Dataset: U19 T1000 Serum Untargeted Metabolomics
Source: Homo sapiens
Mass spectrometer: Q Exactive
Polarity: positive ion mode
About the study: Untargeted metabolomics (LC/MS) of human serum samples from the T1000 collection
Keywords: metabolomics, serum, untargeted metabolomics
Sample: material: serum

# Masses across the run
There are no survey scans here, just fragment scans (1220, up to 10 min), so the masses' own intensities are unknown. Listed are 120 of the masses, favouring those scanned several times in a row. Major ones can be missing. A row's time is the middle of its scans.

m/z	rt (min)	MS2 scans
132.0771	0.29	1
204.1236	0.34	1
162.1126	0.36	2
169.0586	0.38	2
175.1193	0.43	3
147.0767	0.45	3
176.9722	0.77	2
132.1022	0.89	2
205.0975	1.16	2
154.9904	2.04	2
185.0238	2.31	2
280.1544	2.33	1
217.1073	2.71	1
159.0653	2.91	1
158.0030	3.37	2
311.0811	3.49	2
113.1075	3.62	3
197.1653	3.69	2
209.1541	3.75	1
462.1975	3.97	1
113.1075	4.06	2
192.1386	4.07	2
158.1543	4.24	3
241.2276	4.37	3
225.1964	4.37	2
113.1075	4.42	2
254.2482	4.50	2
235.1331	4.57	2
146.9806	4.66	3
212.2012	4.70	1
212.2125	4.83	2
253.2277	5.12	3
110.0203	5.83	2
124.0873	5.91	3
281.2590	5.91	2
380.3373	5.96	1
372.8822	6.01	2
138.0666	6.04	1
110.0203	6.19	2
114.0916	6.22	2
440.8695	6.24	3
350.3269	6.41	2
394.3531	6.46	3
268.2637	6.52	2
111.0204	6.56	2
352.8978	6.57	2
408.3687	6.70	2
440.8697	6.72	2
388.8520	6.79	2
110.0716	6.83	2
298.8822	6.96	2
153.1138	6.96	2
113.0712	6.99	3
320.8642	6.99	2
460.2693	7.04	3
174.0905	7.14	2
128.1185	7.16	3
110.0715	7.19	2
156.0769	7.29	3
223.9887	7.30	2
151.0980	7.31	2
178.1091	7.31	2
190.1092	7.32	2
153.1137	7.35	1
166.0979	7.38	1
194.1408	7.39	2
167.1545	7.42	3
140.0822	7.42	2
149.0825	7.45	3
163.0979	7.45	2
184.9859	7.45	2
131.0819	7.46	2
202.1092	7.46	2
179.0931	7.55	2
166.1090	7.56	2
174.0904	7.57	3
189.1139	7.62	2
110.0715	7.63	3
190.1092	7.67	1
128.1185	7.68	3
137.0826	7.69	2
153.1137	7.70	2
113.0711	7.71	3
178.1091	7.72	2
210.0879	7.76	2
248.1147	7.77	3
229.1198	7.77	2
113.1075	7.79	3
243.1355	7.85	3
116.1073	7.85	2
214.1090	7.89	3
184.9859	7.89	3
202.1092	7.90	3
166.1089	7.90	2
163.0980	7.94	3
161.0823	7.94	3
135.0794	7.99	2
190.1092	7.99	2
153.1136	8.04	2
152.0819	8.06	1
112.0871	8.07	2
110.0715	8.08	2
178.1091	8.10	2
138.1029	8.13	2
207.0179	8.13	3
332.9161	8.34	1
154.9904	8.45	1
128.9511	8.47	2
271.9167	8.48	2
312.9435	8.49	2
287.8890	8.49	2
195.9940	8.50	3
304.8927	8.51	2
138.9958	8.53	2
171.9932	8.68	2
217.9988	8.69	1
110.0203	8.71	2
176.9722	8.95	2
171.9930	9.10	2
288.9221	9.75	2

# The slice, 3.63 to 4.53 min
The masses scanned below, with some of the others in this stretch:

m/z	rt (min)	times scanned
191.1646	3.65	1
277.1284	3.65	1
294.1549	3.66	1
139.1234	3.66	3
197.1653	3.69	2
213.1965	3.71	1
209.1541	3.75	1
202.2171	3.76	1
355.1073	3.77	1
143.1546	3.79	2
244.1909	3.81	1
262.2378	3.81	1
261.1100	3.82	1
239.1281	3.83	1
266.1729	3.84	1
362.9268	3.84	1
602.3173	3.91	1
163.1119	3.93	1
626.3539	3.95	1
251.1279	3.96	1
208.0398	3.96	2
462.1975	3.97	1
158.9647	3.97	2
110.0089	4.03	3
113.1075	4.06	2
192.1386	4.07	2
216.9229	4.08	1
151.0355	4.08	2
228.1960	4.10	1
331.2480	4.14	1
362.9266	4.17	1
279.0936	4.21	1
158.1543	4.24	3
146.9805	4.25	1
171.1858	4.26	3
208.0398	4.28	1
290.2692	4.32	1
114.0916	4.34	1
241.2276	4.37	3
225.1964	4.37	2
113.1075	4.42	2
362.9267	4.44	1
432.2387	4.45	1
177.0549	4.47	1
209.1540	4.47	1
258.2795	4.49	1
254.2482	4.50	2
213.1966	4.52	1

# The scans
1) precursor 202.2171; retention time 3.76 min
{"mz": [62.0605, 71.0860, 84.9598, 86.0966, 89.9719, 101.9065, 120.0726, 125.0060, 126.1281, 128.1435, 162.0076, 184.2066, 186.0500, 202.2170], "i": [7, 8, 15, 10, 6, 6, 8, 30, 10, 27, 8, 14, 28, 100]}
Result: Likely formula C12H27NO ([M+H]+, ion C12H28NO+).

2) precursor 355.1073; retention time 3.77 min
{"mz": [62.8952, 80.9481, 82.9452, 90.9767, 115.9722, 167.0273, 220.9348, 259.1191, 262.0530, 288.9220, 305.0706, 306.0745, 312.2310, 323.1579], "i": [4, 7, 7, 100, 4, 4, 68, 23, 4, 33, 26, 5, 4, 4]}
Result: The ion is C14H19N4O5S+. A better scan would help confirm this. Much of the strong signal is not assigned to this ion.

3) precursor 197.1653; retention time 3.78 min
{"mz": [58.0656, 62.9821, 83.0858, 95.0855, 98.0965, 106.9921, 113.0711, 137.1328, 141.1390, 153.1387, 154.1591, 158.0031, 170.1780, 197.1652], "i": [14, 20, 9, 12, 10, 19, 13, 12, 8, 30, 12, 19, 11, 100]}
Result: Best ion formula, uncertain: C11H21N2O+. A better scan would help confirm this. (p = 0.78).
Peaks: 197.1652 C11H21N2O+ (precursor); 154.1591 C10H20N+ loss of HNCO; 153.1387 C9H17N2+ loss of C2H4O; 141.1390 C8H17N2+ loss of C3H4O; 137.1328 C10H17+ loss of CH4N2O; 113.0711 C5H9N2O+ loss of C6H12; 98.0965 C6H12N+ loss of C5H9NO; 95.0855 C7H11+ loss of C4H10N2O; 83.0858 C6H11+ loss of C5H10N2O; 58.0656 C3H8N+ loss of C8H13NO

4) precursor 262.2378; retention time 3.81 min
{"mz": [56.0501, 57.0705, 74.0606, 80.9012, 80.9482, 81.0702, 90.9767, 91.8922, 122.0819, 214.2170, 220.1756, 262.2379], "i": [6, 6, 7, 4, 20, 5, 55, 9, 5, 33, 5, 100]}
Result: Best ion formula, uncertain: C14H32NO3+. A better scan would help confirm this.

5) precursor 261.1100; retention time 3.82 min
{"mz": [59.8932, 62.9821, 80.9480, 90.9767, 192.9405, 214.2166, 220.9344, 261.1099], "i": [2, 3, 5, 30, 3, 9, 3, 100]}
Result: The ion is C13H18NaO4+. Another ion of the same compound would help confirm this.

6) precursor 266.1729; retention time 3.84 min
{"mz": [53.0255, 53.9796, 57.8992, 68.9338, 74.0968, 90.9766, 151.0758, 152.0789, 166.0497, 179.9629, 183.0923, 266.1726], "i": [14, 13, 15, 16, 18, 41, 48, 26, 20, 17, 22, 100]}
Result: The ion is C13H25NNaO3+. Another ion of the same compound would help confirm this. Much of the strong signal is not assigned to this ion.

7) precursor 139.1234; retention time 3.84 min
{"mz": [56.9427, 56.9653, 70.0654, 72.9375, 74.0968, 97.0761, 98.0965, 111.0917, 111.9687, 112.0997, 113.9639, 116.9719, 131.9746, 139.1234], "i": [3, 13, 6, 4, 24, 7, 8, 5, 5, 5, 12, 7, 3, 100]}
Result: Best ion formula, uncertain: C8H15N2+. This spectrum alone may not be enough to confirm it. (p = 0.78).
Peaks: 139.1234 C8H15N2+ (precursor); 111.0917 C6H11N2+ loss of C2H4; 98.0965 C6H12N+ loss of C2H3N; 97.0761 C5H9N2+ loss of C3H6; 74.0968 C4H12N+ loss of C4H3N; 70.0654 C4H8N+ loss of C4H7N

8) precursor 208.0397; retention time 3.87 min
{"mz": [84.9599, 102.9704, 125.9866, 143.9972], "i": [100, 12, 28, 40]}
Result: Likely calcium adduct ion: CaC7H10N3O2+. (p = 0.80)

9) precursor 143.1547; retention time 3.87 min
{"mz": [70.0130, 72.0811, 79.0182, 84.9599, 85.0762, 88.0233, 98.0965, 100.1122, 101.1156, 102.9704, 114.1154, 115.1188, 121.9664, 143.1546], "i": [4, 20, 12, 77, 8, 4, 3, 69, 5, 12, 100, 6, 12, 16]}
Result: Likely formula C8H18N2 ([M+H]+, ion C8H19N2+). (p = 0.75).
Peaks: 143.1546 C8H19N2+ (precursor); 100.1122 C6H14N+ loss of C2H5N; 85.0762 C4H9N2+ loss of C4H10; 72.0811 C4H10N+ loss of C4H9N

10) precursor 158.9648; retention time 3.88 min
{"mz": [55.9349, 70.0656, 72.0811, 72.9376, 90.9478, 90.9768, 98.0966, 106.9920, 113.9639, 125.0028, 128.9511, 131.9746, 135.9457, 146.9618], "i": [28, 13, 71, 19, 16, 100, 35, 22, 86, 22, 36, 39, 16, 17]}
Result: Reads as salt cluster ion. (p = 0.80)

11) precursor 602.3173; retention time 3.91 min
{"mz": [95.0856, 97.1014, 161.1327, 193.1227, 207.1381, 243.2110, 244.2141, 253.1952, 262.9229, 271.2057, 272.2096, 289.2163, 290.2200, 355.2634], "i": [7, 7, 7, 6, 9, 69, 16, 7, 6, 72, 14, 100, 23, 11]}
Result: Best ion formula, uncertain: C29H48NO12+. (p = 0.86).
Peaks: 355.2634 C24H35O2+; 289.2163 C19H29O2+; 271.2057 C19H27O+; 253.1952 C19H25+; 243.2110 C18H27+; 207.1381 C13H19O2+; 193.1227 C12H17O2+; 161.1327 C12H17+; 97.1014 C7H13+; 95.0856 C7H11+

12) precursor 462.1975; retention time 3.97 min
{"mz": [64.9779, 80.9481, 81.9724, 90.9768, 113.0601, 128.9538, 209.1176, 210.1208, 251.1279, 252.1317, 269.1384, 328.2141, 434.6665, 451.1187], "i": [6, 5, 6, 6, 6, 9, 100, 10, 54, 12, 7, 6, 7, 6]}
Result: Best ion formula, uncertain: C20H32NO11+. A better scan would help confirm this. (p = 0.78).
Peaks: 269.1384 C14H21O5+ loss of C6H11NO6; 251.1279 C14H19O4+; 209.1176 C12H17O3+; 113.0601 C6H9O2+

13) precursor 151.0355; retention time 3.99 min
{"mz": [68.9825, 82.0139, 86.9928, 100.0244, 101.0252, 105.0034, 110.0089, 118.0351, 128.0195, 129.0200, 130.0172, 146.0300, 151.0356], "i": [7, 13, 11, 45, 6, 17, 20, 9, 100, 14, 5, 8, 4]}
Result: Likely magnesium adduct ion: MgC5H7N2O2+. (p = 0.79)

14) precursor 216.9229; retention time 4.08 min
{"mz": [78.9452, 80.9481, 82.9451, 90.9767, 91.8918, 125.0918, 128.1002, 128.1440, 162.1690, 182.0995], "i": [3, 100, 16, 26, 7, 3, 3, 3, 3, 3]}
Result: Likely salt cluster ion: C2O2ClF3Na3+. (p = 0.97)

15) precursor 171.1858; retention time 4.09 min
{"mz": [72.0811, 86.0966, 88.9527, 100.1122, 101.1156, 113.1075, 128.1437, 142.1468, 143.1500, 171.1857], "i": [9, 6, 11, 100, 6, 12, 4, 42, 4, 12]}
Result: Likely formula C10H22N2 ([M+H]+, ion C10H23N2+). (p = 0.89).
Ranked candidates for C10H22N2 [M+H]+: N,N,N',N'-tetraethylethene-1,2-diamine, CCN(C=CN(CC)CC)CC (0.17); other (0.83)
Peaks: 171.1857 C10H23N2+ (precursor); 128.1437 C8H18N+ loss of C2H5N; 113.1075 C6H13N2+ loss of C4H10; 100.1122 C6H14N+ loss of C4H9N; 86.0966 C5H12N+ loss of C5H11N; 72.0811 C4H10N+ loss of C6H13N

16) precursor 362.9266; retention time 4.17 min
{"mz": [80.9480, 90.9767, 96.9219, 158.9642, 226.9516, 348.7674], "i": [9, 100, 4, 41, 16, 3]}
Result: Reads as salt cluster ion. (p = 0.94)

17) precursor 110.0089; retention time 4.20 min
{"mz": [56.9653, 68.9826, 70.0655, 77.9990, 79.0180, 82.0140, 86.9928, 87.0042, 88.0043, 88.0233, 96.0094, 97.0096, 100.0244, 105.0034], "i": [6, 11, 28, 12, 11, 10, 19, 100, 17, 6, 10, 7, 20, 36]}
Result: Likely magnesium adduct ion: MgC3H4NO2+. (p = 0.94)

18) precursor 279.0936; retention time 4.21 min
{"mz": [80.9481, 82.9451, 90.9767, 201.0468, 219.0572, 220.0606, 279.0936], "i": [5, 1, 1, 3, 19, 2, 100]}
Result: Best ion formula, uncertain: C18H16OP+.

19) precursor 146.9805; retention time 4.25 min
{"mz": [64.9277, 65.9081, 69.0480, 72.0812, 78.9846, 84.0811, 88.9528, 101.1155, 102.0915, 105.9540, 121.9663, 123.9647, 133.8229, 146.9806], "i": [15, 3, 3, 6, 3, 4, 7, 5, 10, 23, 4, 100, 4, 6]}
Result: Reads as inorganic or metal-containing ion. (p = 0.80)

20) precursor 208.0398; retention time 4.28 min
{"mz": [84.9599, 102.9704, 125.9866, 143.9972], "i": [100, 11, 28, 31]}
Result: Likely calcium adduct ion: CaC7H10N3O2+. (p = 0.80)

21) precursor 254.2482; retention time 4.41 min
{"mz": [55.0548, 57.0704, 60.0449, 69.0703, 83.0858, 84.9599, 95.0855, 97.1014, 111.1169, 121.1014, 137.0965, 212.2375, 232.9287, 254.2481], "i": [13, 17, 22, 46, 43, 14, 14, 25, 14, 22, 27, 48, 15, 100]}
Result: Likely formula C16H31NO ([M+H]+, ion C16H32NO+). (p = 0.87).
Ranked candidates for C16H31NO [M+H]+: N-[(E)-tetradec-2-enyl]acetamide, CCCCCCCCCCCC=CCNC(C)=O (0.22); other (0.78)
Peaks: 254.2481 C16H32NO+ (precursor); 212.2375 C14H30N+ loss of C2H2O; 137.0965 C9H13O+; 121.1014 C9H13+; 111.1169 C8H15+ loss of C8H17NO; 97.1014 C7H13+ loss of C9H19NO; 95.0855 C7H11+ loss of C9H21NO; 83.0858 C6H11+ loss of C10H21NO; 69.0703 C5H9+ loss of C11H23NO; 60.0449 C2H6NO+ loss of C14H26; 57.0704 C4H9+ loss of C12H23NO; 55.0548 C4H7+ loss of C12H25NO

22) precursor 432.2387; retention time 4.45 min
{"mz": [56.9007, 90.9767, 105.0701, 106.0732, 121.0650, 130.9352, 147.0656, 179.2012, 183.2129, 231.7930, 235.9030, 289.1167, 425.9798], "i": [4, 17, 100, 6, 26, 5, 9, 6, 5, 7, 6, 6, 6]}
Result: Best ion formula, uncertain: C24H34NO6+. A better scan would help confirm this. (p = 0.73).
Peaks: 147.0656 C6H11O4+; 121.0650 C8H9O+; 105.0701 C8H9+

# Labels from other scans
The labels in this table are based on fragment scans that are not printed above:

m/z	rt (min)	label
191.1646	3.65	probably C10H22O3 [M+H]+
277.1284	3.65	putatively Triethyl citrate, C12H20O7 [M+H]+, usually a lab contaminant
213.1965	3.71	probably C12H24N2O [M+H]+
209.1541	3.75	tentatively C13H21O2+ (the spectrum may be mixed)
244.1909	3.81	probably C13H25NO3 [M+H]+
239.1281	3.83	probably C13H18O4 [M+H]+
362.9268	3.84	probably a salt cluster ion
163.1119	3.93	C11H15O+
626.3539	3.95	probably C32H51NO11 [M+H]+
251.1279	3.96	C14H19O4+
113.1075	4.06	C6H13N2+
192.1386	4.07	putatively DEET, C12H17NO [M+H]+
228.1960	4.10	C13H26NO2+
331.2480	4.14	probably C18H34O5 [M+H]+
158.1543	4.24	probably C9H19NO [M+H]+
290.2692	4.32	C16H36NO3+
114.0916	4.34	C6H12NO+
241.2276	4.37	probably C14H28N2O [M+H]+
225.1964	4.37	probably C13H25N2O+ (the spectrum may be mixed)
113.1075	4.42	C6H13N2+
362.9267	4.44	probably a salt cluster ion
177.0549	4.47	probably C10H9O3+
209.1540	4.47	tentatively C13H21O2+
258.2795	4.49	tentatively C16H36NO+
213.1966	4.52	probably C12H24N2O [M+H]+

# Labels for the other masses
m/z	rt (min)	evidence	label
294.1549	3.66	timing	probably [M+NH4]+ of the molecule that gives 277.1284 (putatively Triethyl citrate), usually a lab contaminant
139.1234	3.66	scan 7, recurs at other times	tentatively C8H15N2+ (perhaps background, or a peak's tail)
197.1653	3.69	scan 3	tentatively C11H21N2O+
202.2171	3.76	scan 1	probably C12H27NO [M+H]+
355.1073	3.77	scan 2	probably C14H19N4O5S+ (the spectrum may be mixed)
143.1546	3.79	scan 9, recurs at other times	probably C8H18N2 [M+H]+ (perhaps background, or a peak's tail)
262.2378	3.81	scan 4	tentatively C14H32NO3+
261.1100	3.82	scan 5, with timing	probably [M+Na]+ of the molecule that gives 239.1281 (C13H18O4)
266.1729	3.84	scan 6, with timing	probably [M+Na]+ of the molecule that gives 244.1909 (C13H25NO3)
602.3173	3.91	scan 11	tentatively C29H48NO12+
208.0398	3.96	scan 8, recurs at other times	probably a calcium adduct ion (perhaps background, or a peak's tail)
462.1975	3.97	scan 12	tentatively C20H32NO11+
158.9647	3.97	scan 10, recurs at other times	probably a salt cluster ion (perhaps background, or a peak's tail)
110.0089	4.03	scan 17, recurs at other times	probably a magnesium adduct ion (perhaps background, or a peak's tail)
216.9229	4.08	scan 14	probably a salt cluster ion
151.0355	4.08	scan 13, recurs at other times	probably a magnesium adduct ion (perhaps background, or a peak's tail)
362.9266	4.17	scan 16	probably a salt cluster ion
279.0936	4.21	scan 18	tentatively C18H16OP+
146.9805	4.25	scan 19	probably an inorganic or metal-containing ion
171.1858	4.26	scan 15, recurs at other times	probably C10H22N2 [M+H]+ (perhaps background, or a peak's tail)
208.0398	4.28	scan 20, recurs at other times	probably a calcium adduct ion (perhaps background, or a peak's tail)
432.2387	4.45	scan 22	tentatively C24H34NO6+
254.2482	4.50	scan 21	probably C16H31NO [M+H]+

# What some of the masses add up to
- At 3.65 min, 2 masses probably come from one molecule, putatively Triethyl citrate (C12H20O7), usually a lab contaminant: 277.1284 [M+H]+ and 294.1549 [M+NH4]+.
- At 3.81 min, 2 masses probably come from one molecule, C13H25NO3: 244.1909 [M+H]+ and 266.1729 [M+Na]+.
- At 3.83 min, 2 masses probably come from one molecule, C13H18O4: 239.1281 [M+H]+ and 261.1100 [M+Na]+.